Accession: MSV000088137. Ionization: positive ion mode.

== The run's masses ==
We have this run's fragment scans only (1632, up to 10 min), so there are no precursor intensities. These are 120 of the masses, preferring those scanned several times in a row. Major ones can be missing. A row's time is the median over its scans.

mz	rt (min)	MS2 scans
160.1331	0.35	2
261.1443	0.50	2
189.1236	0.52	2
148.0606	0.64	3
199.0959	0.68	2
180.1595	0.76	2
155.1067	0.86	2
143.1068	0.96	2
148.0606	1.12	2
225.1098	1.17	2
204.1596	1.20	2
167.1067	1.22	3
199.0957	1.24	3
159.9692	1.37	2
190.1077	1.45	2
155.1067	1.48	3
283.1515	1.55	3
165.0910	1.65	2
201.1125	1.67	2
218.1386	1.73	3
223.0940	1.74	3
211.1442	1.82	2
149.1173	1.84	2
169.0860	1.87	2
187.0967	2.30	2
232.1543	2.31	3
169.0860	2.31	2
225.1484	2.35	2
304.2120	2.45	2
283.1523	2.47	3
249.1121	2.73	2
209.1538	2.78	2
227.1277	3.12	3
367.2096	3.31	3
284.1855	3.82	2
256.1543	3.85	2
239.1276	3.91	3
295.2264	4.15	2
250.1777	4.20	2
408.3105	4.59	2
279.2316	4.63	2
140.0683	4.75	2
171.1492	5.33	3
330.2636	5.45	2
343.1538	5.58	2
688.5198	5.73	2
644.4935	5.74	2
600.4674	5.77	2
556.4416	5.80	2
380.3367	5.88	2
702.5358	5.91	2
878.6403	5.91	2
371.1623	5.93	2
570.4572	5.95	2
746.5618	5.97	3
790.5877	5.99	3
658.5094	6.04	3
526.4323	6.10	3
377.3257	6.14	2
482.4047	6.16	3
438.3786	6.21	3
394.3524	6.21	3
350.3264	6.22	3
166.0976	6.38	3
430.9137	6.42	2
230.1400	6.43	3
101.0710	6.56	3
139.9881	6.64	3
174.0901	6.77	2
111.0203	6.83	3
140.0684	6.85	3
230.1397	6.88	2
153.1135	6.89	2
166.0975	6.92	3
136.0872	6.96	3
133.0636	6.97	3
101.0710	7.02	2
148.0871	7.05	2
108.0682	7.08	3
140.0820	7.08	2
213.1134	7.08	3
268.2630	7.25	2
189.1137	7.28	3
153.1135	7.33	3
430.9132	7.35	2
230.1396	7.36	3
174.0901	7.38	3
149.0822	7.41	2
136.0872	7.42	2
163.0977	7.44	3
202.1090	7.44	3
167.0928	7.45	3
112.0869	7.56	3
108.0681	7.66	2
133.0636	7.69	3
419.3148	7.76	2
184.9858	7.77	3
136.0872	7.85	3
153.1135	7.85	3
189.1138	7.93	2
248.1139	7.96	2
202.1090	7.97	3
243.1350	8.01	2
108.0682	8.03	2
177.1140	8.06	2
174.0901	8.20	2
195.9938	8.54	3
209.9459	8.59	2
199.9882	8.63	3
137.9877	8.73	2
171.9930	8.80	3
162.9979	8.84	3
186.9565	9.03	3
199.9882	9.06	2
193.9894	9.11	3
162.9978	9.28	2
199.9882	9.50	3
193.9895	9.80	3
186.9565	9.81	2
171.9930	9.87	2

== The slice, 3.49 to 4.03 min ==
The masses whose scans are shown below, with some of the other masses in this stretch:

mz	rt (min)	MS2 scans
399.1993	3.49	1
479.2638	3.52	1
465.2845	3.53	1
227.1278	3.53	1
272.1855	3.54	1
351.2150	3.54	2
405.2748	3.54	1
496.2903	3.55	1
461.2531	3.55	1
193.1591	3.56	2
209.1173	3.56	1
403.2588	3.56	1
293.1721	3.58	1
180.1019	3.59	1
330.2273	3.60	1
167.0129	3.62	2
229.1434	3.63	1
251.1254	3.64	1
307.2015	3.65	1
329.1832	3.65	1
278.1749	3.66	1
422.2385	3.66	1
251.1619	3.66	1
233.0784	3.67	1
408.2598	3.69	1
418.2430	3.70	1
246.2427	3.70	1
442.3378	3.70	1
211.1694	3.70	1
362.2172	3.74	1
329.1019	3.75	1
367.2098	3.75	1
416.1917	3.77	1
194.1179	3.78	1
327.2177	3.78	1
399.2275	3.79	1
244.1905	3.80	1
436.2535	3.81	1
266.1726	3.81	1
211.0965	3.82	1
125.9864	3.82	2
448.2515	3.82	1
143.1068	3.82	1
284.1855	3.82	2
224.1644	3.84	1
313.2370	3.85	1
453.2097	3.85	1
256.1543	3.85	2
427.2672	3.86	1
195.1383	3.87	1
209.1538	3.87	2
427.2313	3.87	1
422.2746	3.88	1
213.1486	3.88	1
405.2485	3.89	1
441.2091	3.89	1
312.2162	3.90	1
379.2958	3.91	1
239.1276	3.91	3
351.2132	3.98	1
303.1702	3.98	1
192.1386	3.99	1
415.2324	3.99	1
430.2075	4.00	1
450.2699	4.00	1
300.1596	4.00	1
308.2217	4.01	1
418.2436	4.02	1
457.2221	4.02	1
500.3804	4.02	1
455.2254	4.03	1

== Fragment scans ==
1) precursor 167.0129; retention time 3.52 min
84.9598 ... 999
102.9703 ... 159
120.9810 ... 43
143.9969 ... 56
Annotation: Likely inorganic or metal-containing ion. Estimated probability 0.80.

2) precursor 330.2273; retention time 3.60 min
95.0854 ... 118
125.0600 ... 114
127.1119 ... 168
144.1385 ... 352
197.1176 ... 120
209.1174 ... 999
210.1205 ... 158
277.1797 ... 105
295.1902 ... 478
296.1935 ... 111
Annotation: Composition C17H32NO5+; not identified further. Estimated probability 0.96.
Peaks: m/z 95.0854 C7H11+; m/z 125.0600 C7H9O2+; m/z 127.1119 C8H15O+; m/z 197.1176 C11H17O3+; m/z 277.1797 C17H25O3+ (loss of 2 H2O + NH3); m/z 295.1902 C17H27O4+ (loss of H2O + NH3)

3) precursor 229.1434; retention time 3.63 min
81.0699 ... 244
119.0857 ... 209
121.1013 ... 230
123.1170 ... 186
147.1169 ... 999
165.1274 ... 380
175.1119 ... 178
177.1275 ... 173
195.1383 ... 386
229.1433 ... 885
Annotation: Level 3: C12H20O4 | [M+H]+ | FA 12:2;O2 or isomer. The places of the oxygens and of any double bond are not determined. Compound class: fatty acid.
Peaks: m/z 81.0699 C6H9+; m/z 119.0857 C9H11+; m/z 121.1013 C9H13+; m/z 123.1170 C9H15+; m/z 147.1169 C11H15+; m/z 165.1274 C11H17O+ (loss of CH2O2 + H2O); m/z 175.1119 C12H15O+ (loss of 3 H2O); m/z 229.1433 precursor

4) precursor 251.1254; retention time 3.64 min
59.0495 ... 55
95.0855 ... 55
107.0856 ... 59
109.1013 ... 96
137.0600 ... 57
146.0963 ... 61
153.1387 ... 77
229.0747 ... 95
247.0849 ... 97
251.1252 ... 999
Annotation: Comes out with scan 3, and the two masses fit one molecule, C12H20O4, as [M+H]+ there and [M+Na]+ here. From this scan alone: Small ions: 146.0963 C10H12N+, 109.1013 C8H13+, 107.0856 C8H11+, 95.0855 C7H11+, 59.0495 C3H7O+.

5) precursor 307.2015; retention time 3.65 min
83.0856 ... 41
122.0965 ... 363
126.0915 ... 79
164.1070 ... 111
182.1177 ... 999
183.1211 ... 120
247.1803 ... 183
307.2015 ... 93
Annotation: Best ion formula, uncertain: C17H27N2O3+. Estimated probability 0.51.
Peaks: m/z 83.0856 C6H11+; m/z 122.0965 C8H12N+; m/z 126.0915 C7H12NO+; m/z 164.1070 C10H14NO+; m/z 182.1177 C10H16NO2+; m/z 247.1803 C15H23N2O+ (loss of C2H4O2); m/z 307.2015 precursor

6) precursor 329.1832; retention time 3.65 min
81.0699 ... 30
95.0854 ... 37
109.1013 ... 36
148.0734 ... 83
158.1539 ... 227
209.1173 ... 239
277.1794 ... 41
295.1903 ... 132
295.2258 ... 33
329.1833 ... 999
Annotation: Best ion formula, uncertain: C17H26N2NaO3+. A better scan would help confirm this. Estimated probability 0.71.
Peaks: m/z 81.0699 C6H9+; m/z 95.0854 C7H11+; m/z 109.1013 C8H13+; m/z 148.0734 C7H11NNaO+; m/z 158.1539 C9H20NO+; m/z 209.1173 C12H17O3+; m/z 277.1794 C17H25O3+ (loss of HN2Na); m/z 329.1833 precursor

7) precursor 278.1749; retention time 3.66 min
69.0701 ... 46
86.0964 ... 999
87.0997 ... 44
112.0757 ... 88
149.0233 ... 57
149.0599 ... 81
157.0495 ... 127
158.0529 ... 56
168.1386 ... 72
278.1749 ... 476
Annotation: Composition C16H24NO3+; not identified further. Estimated probability 1.00. Class: Piperidines.
Peaks: m/z 69.0701 C5H9+; m/z 86.0964 C5H12N+; m/z 112.0757 C6H10NO+; m/z 149.0233 C8H5O3+; m/z 149.0599 C9H9O2+; m/z 168.1386 C10H18NO+; m/z 278.1749 precursor

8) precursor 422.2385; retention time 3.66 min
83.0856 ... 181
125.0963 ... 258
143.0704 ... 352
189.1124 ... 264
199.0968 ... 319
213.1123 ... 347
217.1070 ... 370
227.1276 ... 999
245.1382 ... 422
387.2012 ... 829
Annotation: Best ion formula, uncertain: C19H36NO9+.
Peaks: m/z 83.0856 C6H11+; m/z 125.0963 C8H13O+; m/z 143.0704 C7H11O3+; m/z 189.1124 C9H17O4+; m/z 199.0968 C10H15O4+; m/z 213.1123 C11H17O4+; m/z 217.1070 C10H17O5+; m/z 227.1276 C12H19O4+; m/z 245.1382 C12H21O5+; m/z 387.2012 C19H31O8+ (loss of H2O + NH3)

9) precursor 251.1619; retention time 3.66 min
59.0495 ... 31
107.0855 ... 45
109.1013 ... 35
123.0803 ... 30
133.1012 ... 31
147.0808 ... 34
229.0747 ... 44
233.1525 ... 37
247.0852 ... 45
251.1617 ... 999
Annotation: Best ion formula, uncertain: C13H24NaO3+. A better scan would help confirm this.

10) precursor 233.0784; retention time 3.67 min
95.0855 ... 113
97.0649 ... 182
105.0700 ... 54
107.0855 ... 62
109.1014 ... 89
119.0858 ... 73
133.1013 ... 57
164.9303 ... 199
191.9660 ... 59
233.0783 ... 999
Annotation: Likely formula C11H14O4 ([M+Na]+, ion C11H14NaO4+). A better scan would help confirm this. Estimated probability 0.79.
Candidates for C11H14O4 [M+Na]+, with the chance of each: COc1ccc(CCC(=O)O)cc1OC, p=0.36; COc1ccc(OC)c(CCC(=O)O)c1, p=0.03; methyl 2-(3,4-dimethoxyphenyl)acetate, COC(=O)Cc1ccc(OC)c(OC)c1, p=0.03; not listed, p=0.58
Peaks: m/z 95.0855 C7H11+; m/z 97.0649 C6H9O+; m/z 105.0700 C8H9+; m/z 107.0855 C8H11+; m/z 109.1014 C8H13+; m/z 119.0858 C9H11+; m/z 233.0783 precursor

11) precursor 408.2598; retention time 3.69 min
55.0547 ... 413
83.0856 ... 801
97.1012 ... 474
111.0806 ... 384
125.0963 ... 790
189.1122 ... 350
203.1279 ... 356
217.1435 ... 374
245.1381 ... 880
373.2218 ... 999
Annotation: Likely formula C19H34O8 ([M+NH4]+, ion C19H38NO8+). Estimated probability 0.99.
Peaks: m/z 55.0547 C4H7+; m/z 83.0856 C6H11+; m/z 97.1012 C7H13+; m/z 111.0806 C7H11O+; m/z 125.0963 C8H13O+; m/z 189.1122 C9H17O4+; m/z 203.1279 C10H19O4+; m/z 217.1435 C11H21O4+; m/z 245.1381 C12H21O5+; m/z 373.2218 C19H33O7+ (loss of H2O + NH3)

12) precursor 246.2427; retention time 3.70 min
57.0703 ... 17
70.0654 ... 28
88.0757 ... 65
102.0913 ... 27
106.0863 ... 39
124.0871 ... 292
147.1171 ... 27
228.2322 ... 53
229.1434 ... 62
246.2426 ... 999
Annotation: Composition C14H32NO2+; not identified further.

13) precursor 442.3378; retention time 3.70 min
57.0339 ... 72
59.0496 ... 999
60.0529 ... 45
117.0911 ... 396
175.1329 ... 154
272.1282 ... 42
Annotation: [M+NH4]+ of C21H44O8; best candidate, uncertain: PPG (7), CC(O)COC(C)COC(C)COC(C)COC(C)COC(C)COC(C)CO. Estimated probability 0.70. Class: Organooxygen compounds.
Candidates for C21H44O8 [M+NH4]+, with the chance of each: PPG (7), CC(O)COC(C)COC(C)COC(C)COC(C)COC(C)COC(C)CO, p=0.70; CC(O)COCC(C)OCC(C)OCC(C)OCC(C)OCC(C)OCC(C)O, p=0.05; not listed, p=0.25
Peaks: m/z 57.0339 C3H5O+; m/z 59.0496 C3H7O+; m/z 117.0911 C6H13O2+; m/z 175.1329 C9H19O3+

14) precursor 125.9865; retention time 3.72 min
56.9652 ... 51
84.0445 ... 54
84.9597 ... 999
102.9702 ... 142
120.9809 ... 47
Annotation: Reads as calcium adduct ion (CaC3H4NO2+). Estimated probability 0.65.

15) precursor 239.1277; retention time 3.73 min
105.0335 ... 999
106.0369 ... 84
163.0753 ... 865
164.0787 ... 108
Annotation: Likely formula C13H18O4 ([M+H]+, ion C13H19O4+). Estimated probability 0.99. Class: Benzene and substituted derivatives.
Peaks: m/z 105.0335 C7H5O+; m/z 163.0753 C10H11O2+ (loss of C3H8O2)

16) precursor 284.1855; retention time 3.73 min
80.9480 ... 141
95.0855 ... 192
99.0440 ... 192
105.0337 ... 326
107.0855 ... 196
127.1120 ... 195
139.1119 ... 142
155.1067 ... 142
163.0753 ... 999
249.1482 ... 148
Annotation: Best ion formula, uncertain: C15H26NO4+. Estimated probability 0.82.
Candidates for C15H22O4 [M+NH4]+, with the chance of each: 4,8-Dihydroxyeudesm-7(11)-en-12,8-olide, CC1=C2CC3C(C)(O)CCCC3(C)CC2(O)OC1=O, p=0.14; CC1(C)CC2C(O)C3=C(CC(C)(O)C2C1)C(=O)OC3, p=0.10; not listed, p=0.76
Peaks: m/z 95.0855 C7H11+; m/z 99.0440 C5H7O2+; m/z 105.0337 C7H5O+; m/z 107.0855 C8H11+; m/z 127.1120 C8H15O+; m/z 139.1119 C9H15O+; m/z 155.1067 C9H15O2+; m/z 249.1482 C15H21O3+ (loss of H2O + NH3)

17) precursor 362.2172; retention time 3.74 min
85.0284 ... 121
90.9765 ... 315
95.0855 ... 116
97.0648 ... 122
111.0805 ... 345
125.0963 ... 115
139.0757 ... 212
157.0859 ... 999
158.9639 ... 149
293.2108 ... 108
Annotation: Likely formula C17H28O7 ([M+NH4]+, ion C17H32NO7+). Estimated probability 0.93.
Candidates for C17H28O7 [M+NH4]+, with the chance of each: Monic acid A, CC(=CC(=O)O)CC1OCC(CC2OC2C(C)C(C)O)C(O)C1O, p=0.28; not listed, p=0.72
Peaks: m/z 85.0284 C4H5O2+; m/z 95.0855 C7H11+; m/z 97.0648 C6H9O+; m/z 111.0805 C7H11O+; m/z 125.0963 C8H13O+; m/z 139.0757 C8H11O2+; m/z 157.0859 C8H13O3+

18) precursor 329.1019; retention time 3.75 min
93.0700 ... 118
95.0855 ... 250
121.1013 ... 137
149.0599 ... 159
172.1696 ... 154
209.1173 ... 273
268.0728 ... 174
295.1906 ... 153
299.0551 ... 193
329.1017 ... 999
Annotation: Best ion formula, uncertain: C18H17O6+.

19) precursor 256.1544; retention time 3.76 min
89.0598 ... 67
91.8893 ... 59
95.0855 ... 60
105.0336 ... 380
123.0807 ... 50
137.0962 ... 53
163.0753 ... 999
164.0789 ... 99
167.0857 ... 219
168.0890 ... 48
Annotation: Elutes with scan 15, and together they fit one molecule, C13H18O4, as [M+H]+ there and [M+NH4]+ here. That would make the ion C13H22NO4+.
Peaks: m/z 89.0598 C4H9O2+; m/z 95.0855 C7H11+; m/z 105.0336 C7H5O+; m/z 123.0807 C8H11O+; m/z 137.0962 C9H13O+; m/z 163.0753 C10H11O2+; m/z 167.0857 C13H11+

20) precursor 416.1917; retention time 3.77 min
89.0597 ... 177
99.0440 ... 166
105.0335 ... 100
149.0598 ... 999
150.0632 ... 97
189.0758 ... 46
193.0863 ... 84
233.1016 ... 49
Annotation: Likely formula C19H26O9 ([M+NH4]+, ion C19H30NO9+). Estimated probability 0.96. Class: Benzene and substituted derivatives.
Candidates for C19H26O9 [M+NH4]+, with the chance of each: O=C(CCC(=O)OCCOCCOC(=O)c1ccccc1)OCCOCCO (in silico), p=0.21; not listed, p=0.79
Peaks: m/z 89.0597 C4H9O2+; m/z 99.0440 C5H7O2+; m/z 105.0335 C7H5O+; m/z 149.0598 C9H9O2+; m/z 189.0758 C8H13O5+; m/z 193.0863 C11H13O3+; m/z 233.1016 C10H17O6+

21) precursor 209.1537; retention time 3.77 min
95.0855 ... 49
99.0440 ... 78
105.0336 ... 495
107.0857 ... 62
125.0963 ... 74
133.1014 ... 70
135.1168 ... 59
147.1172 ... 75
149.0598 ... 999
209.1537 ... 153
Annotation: Likely formula C13H20O2 ([M+H]+, ion C13H21O2+). Some main peaks are unassigned, so the spectrum may be mixed.

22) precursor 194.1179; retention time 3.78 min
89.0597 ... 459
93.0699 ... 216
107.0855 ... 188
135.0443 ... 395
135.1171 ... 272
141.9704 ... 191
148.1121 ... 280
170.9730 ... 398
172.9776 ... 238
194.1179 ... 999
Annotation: Best ion formula, uncertain: C11H16NO2+. Estimated probability 0.83.
Peaks: m/z 93.0699 C7H9+; m/z 107.0855 C8H11+ (loss of C3H5NO2); m/z 135.0443 C8H7O2+ (loss of C3H9N); m/z 135.1171 C10H15+ (loss of CHNO2); m/z 148.1121 C10H14N+ (loss of CH2O2); m/z 194.1179 precursor

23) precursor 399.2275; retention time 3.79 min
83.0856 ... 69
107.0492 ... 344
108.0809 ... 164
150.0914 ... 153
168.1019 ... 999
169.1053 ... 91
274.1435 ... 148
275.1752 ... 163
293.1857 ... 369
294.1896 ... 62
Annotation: Likely formula C23H30N2O4 ([M+H]+, ion C23H31N2O4+). Estimated probability 0.83.
Peaks: m/z 83.0856 C6H11+; m/z 107.0492 C7H7O+; m/z 108.0809 C7H10N+; m/z 150.0914 C9H12NO+; m/z 168.1019 C9H14NO2+; m/z 274.1435 C16H20NO3+; m/z 275.1752 C16H23N2O2+; m/z 293.1857 C16H25N2O3+

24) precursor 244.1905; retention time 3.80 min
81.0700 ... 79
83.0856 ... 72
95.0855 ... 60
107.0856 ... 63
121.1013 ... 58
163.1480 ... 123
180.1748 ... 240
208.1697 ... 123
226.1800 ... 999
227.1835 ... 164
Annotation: Likely formula C13H25NO3 ([M+H]+, ion C13H26NO3+). Estimated probability 0.98. Class: Fatty Acyls.
Candidates for C13H25NO3 [M+H]+, with the chance of each: 13-amino-13-oxotridecanoic acid, NC(=O)CCCCCCCCCCCC(=O)O (in silico), p=0.21; not listed, p=0.79
Peaks: m/z 81.0700 C6H9+; m/z 83.0856 C6H11+; m/z 95.0855 C7H11+; m/z 107.0856 C8H11+; m/z 121.1013 C9H13+; m/z 163.1480 C12H19+; m/z 180.1748 C12H22N+ (loss of CH2O2 + H2O); m/z 208.1697 C13H22NO+ (loss of 2 H2O); m/z 226.1800 C13H24NO2+ (loss of H2O)

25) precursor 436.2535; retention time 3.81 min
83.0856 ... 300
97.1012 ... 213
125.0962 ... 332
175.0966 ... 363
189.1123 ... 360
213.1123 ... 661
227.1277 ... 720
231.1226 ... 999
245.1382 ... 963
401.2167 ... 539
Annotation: Best ion formula, uncertain: C20H38NO9+.
Peaks: m/z 83.0856 C6H11+; m/z 97.1012 C7H13+; m/z 125.0962 C8H13O+; m/z 175.0966 C8H15O4+; m/z 189.1123 C9H17O4+; m/z 213.1123 C11H17O4+; m/z 227.1277 C12H19O4+; m/z 231.1226 C11H19O5+; m/z 245.1382 C12H21O5+; m/z 401.2167 C20H33O8+ (loss of H2O + NH3)

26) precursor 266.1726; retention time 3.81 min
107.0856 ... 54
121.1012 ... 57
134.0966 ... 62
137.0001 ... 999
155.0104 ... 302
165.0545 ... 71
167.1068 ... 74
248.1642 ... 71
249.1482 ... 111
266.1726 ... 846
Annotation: Appears at about the same time as scan 24, and together they fit one molecule, C13H25NO3, as [M+H]+ there and [M+Na]+ here. From this scan alone: No annotation.

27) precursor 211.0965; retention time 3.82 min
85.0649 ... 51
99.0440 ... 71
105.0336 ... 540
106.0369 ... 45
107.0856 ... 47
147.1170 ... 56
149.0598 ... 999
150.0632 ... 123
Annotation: Likely formula C11H14O4 ([M+H]+, ion C11H15O4+). Estimated probability 0.95. Class: Benzene and substituted derivatives.
Candidates for C11H14O4 [M+H]+, with the chance of each: 2-(2-Hydroxyethoxy)ethyl benzoate, O=C(OCCOCCO)c1ccccc1, p=0.52; not listed, p=0.48
Peaks: m/z 85.0649 C5H9O+; m/z 99.0440 C5H7O2+; m/z 105.0336 C7H5O+; m/z 107.0856 C8H11+; m/z 149.0598 C9H9O2+ (loss of C2H6O2)

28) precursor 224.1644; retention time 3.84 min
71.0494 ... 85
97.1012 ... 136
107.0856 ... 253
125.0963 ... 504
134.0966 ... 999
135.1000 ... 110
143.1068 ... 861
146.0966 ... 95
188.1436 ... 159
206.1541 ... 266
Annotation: Composition C13H22NO2+; not identified further. Estimated probability 1.00.
Peaks: m/z 71.0494 C4H7O+; m/z 97.1012 C7H13+; m/z 107.0856 C8H11+; m/z 125.0963 C8H13O+ (loss of C5H9NO); m/z 134.0966 C9H12N+ (loss of C4H10O2); m/z 143.1068 C8H15O2+ (loss of C5H7N); m/z 146.0966 C10H12N+; m/z 188.1436 C13H18N+ (loss of 2 H2O); m/z 206.1541 C13H20NO+ (loss of H2O)

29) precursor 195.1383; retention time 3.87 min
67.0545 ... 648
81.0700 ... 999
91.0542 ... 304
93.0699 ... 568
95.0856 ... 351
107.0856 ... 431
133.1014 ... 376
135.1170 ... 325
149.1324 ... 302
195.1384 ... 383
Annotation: Composition C12H19O2+; not identified further. Estimated probability 1.00.
Peaks: m/z 67.0545 C5H7+; m/z 81.0700 C6H9+; m/z 91.0542 C7H7+; m/z 93.0699 C7H9+; m/z 95.0856 C7H11+; m/z 107.0856 C8H11+ (loss of C4H8O2); m/z 133.1014 C10H13+ (loss of C2H6O2); m/z 135.1170 C10H15+ (loss of C2H4O2); m/z 149.1324 C11H17+ (loss of CH2O2); m/z 195.1384 precursor

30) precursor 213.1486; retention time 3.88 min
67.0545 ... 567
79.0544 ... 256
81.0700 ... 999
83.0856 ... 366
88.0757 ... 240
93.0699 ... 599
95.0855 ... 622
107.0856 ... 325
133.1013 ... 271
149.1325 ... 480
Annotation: Composition C12H21O3+; not identified further. Estimated probability 1.00.
Peaks: m/z 67.0545 C5H7+; m/z 79.0544 C6H7+; m/z 81.0700 C6H9+; m/z 83.0856 C6H11+; m/z 93.0699 C7H9+; m/z 95.0855 C7H11+; m/z 107.0856 C8H11+; m/z 133.1013 C10H13+; m/z 149.1325 C11H17+ (loss of CH2O2 + H2O)

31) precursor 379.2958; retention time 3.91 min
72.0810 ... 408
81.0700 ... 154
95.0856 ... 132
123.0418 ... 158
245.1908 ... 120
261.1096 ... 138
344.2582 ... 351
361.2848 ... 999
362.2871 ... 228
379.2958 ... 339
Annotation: Likely formula C22H38N2O3 ([M+H]+, ion C22H39N2O3+). Estimated probability 0.85.
Peaks: m/z 72.0810 C4H10N+; m/z 81.0700 C6H9+; m/z 95.0856 C7H11+; m/z 245.1908 C17H25O+; m/z 344.2582 C22H34NO2+ (loss of H2O + NH3); m/z 361.2848 C22H37N2O2+ (loss of H2O); m/z 379.2958 precursor

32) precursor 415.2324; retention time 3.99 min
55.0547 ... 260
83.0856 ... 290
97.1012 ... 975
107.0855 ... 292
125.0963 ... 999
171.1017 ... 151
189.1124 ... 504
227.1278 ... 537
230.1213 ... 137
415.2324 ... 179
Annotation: Composition C21H35O8+; not identified further. Estimated probability 0.94.
Peaks: m/z 55.0547 C4H7+; m/z 83.0856 C6H11+; m/z 97.1012 C7H13+; m/z 107.0855 C8H11+; m/z 125.0963 C8H13O+; m/z 171.1017 C9H15O3+; m/z 189.1124 C9H17O4+; m/z 227.1278 C12H19O4+; m/z 415.2324 precursor

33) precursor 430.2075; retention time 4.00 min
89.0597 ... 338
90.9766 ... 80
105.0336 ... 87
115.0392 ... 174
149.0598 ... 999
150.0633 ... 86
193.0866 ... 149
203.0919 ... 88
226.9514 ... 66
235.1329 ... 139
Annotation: Likely formula C20H28O9 ([M+NH4]+, ion C20H32NO9+). Estimated probability 0.97. Class: Benzene and substituted derivatives.
Candidates for C20H28O9 [M+NH4]+, with the chance of each: O=C(CCCC(=O)OCCOCCOC(=O)c1ccccc1)OCCOCCO (in silico), p=0.12; not listed, p=0.88
Peaks: m/z 89.0597 C4H9O2+; m/z 105.0336 C7H5O+; m/z 115.0392 C5H7O3+; m/z 149.0598 C9H9O2+; m/z 193.0866 C11H13O3+; m/z 203.0919 C9H15O5+; m/z 235.1329 C14H19O3+

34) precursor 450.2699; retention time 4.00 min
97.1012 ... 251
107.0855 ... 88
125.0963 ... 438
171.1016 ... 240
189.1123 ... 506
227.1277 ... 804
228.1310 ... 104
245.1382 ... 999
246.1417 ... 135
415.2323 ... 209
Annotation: Best ion formula, uncertain: C21H40NO9+.
Peaks: m/z 97.1012 C7H13+; m/z 107.0855 C8H11+; m/z 125.0963 C8H13O+; m/z 171.1016 C9H15O3+; m/z 189.1123 C9H17O4+; m/z 227.1277 C12H19O4+; m/z 245.1382 C12H21O5+; m/z 415.2323 C21H35O8+ (loss of H2O + NH3)

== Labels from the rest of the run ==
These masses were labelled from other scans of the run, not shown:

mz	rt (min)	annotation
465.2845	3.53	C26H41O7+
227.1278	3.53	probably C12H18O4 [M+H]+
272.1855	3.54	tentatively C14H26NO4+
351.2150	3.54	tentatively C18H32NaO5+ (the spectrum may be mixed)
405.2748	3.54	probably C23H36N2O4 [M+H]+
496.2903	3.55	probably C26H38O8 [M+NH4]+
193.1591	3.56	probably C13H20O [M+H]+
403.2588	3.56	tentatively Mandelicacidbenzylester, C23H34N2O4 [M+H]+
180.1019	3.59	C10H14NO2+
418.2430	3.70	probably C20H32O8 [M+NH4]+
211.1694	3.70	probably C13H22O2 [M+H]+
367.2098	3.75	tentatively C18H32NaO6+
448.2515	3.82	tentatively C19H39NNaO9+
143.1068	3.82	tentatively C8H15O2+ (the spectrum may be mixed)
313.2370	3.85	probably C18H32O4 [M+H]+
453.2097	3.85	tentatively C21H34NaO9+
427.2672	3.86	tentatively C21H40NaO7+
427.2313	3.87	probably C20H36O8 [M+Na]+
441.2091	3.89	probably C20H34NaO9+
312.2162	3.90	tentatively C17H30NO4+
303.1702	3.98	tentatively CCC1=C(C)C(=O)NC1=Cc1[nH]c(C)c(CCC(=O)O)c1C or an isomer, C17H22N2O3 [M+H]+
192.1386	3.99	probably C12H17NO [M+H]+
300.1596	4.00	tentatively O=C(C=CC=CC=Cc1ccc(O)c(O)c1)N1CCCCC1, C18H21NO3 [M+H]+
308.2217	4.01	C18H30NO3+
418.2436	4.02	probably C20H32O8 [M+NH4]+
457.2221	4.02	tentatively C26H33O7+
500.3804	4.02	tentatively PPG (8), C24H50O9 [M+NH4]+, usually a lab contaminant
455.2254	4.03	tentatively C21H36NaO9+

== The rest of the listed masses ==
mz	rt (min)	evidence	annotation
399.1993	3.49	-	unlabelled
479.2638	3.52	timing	probably [M+H]+ of the molecule that gives 496.2903 (C26H38O8)
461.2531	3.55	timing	probably [M+H-H2O]+ of the molecule that gives 496.2903 (C26H38O8)
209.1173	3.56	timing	probably [M+H-H2O]+ of the molecule that gives 227.1278 (C12H18O4)
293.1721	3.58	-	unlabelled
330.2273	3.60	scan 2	C17H32NO5+
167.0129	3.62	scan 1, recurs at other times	probably an inorganic or metal-containing ion (perhaps background, or a peak's tail)
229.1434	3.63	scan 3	tentatively FA 12:2;O2 or an isomer, C12H20O4 [M+H]+
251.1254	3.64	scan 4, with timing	probably [M+Na]+ of the molecule that gives 229.1434 (tentatively FA 12:2;O2 or an isomer)
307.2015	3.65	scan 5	tentatively C17H27N2O3+
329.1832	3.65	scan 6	tentatively C17H26N2NaO3+
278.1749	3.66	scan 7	C16H24NO3+
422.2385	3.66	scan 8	tentatively C19H36NO9+
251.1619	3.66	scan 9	tentatively C13H24NaO3+
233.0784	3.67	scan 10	probably C11H14O4 [M+Na]+
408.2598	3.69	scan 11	probably C19H34O8 [M+NH4]+
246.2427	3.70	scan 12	probably C14H32NO2+
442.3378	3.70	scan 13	tentatively PPG (7), C21H44O8 [M+NH4]+, usually a lab contaminant
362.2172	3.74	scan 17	probably C17H28O7 [M+NH4]+
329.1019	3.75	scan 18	tentatively C18H17O6+
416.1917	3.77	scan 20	probably C19H26O9 [M+NH4]+
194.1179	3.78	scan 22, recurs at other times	tentatively C11H16NO2+ (perhaps background, or a peak's tail)
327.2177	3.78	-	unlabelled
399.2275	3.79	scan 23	probably C23H30N2O4 [M+H]+
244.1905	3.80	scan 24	probably C13H25NO3 [M+H]+
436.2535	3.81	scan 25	tentatively C20H38NO9+
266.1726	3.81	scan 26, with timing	probably [M+Na]+ of the molecule that gives 244.1905 (C13H25NO3)
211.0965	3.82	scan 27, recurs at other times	probably C11H14O4 [M+H]+ (perhaps background, or a peak's tail)
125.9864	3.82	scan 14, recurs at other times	probably a calcium adduct ion (perhaps background, or a peak's tail)
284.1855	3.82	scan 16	tentatively C15H26NO4+
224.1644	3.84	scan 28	C13H22NO2+
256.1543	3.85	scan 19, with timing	probably [M+NH4]+ of the molecule that gives 239.1276 (C13H18O4)
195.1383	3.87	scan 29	C12H19O2+
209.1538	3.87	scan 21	probably C13H20O2 [M+H]+ (the spectrum may be mixed)
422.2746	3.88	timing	probably [M+NH4]+ of the molecule that gives 427.2313 (C20H36O8)
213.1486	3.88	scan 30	C12H21O3+
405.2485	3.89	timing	probably [M+H]+ of the molecule that gives 427.2313 (C20H36O8)
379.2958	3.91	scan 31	probably C22H38N2O3 [M+H]+
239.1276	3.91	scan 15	probably C13H18O4 [M+H]+
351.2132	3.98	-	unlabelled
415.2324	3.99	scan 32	C21H35O8+
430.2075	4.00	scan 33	probably C20H28O9 [M+NH4]+
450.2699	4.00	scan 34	tentatively C21H40NO9+

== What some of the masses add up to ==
- At 3.53 min, 2 masses probably come from one molecule, C12H18O4: 227.1278 [M+H]+ and 209.1173 [M+H-H2O]+.
- At 3.55 min, 3 masses probably come from one molecule, C26H38O8: 496.2903 [M+NH4]+, 479.2638 [M+H]+ and 461.2531 [M+H-H2O]+.
- At 3.63 min, 2 masses probably come from one molecule, tentatively FA 12:2;O2 or an isomer (C12H20O4): 229.1434 [M+H]+ and 251.1254 [M+Na]+.
- At 3.80 min, 2 masses probably come from one molecule, C13H25NO3: 244.1905 [M+H]+ and 266.1726 [M+Na]+.
- At 3.87 min, 3 masses probably come from one molecule, C20H36O8: 427.2313 [M+Na]+, 405.2485 [M+H]+ and 422.2746 [M+NH4]+.
- At 3.91 min, 2 masses probably come from one molecule, C13H18O4: 239.1276 [M+H]+ and 256.1543 [M+NH4]+.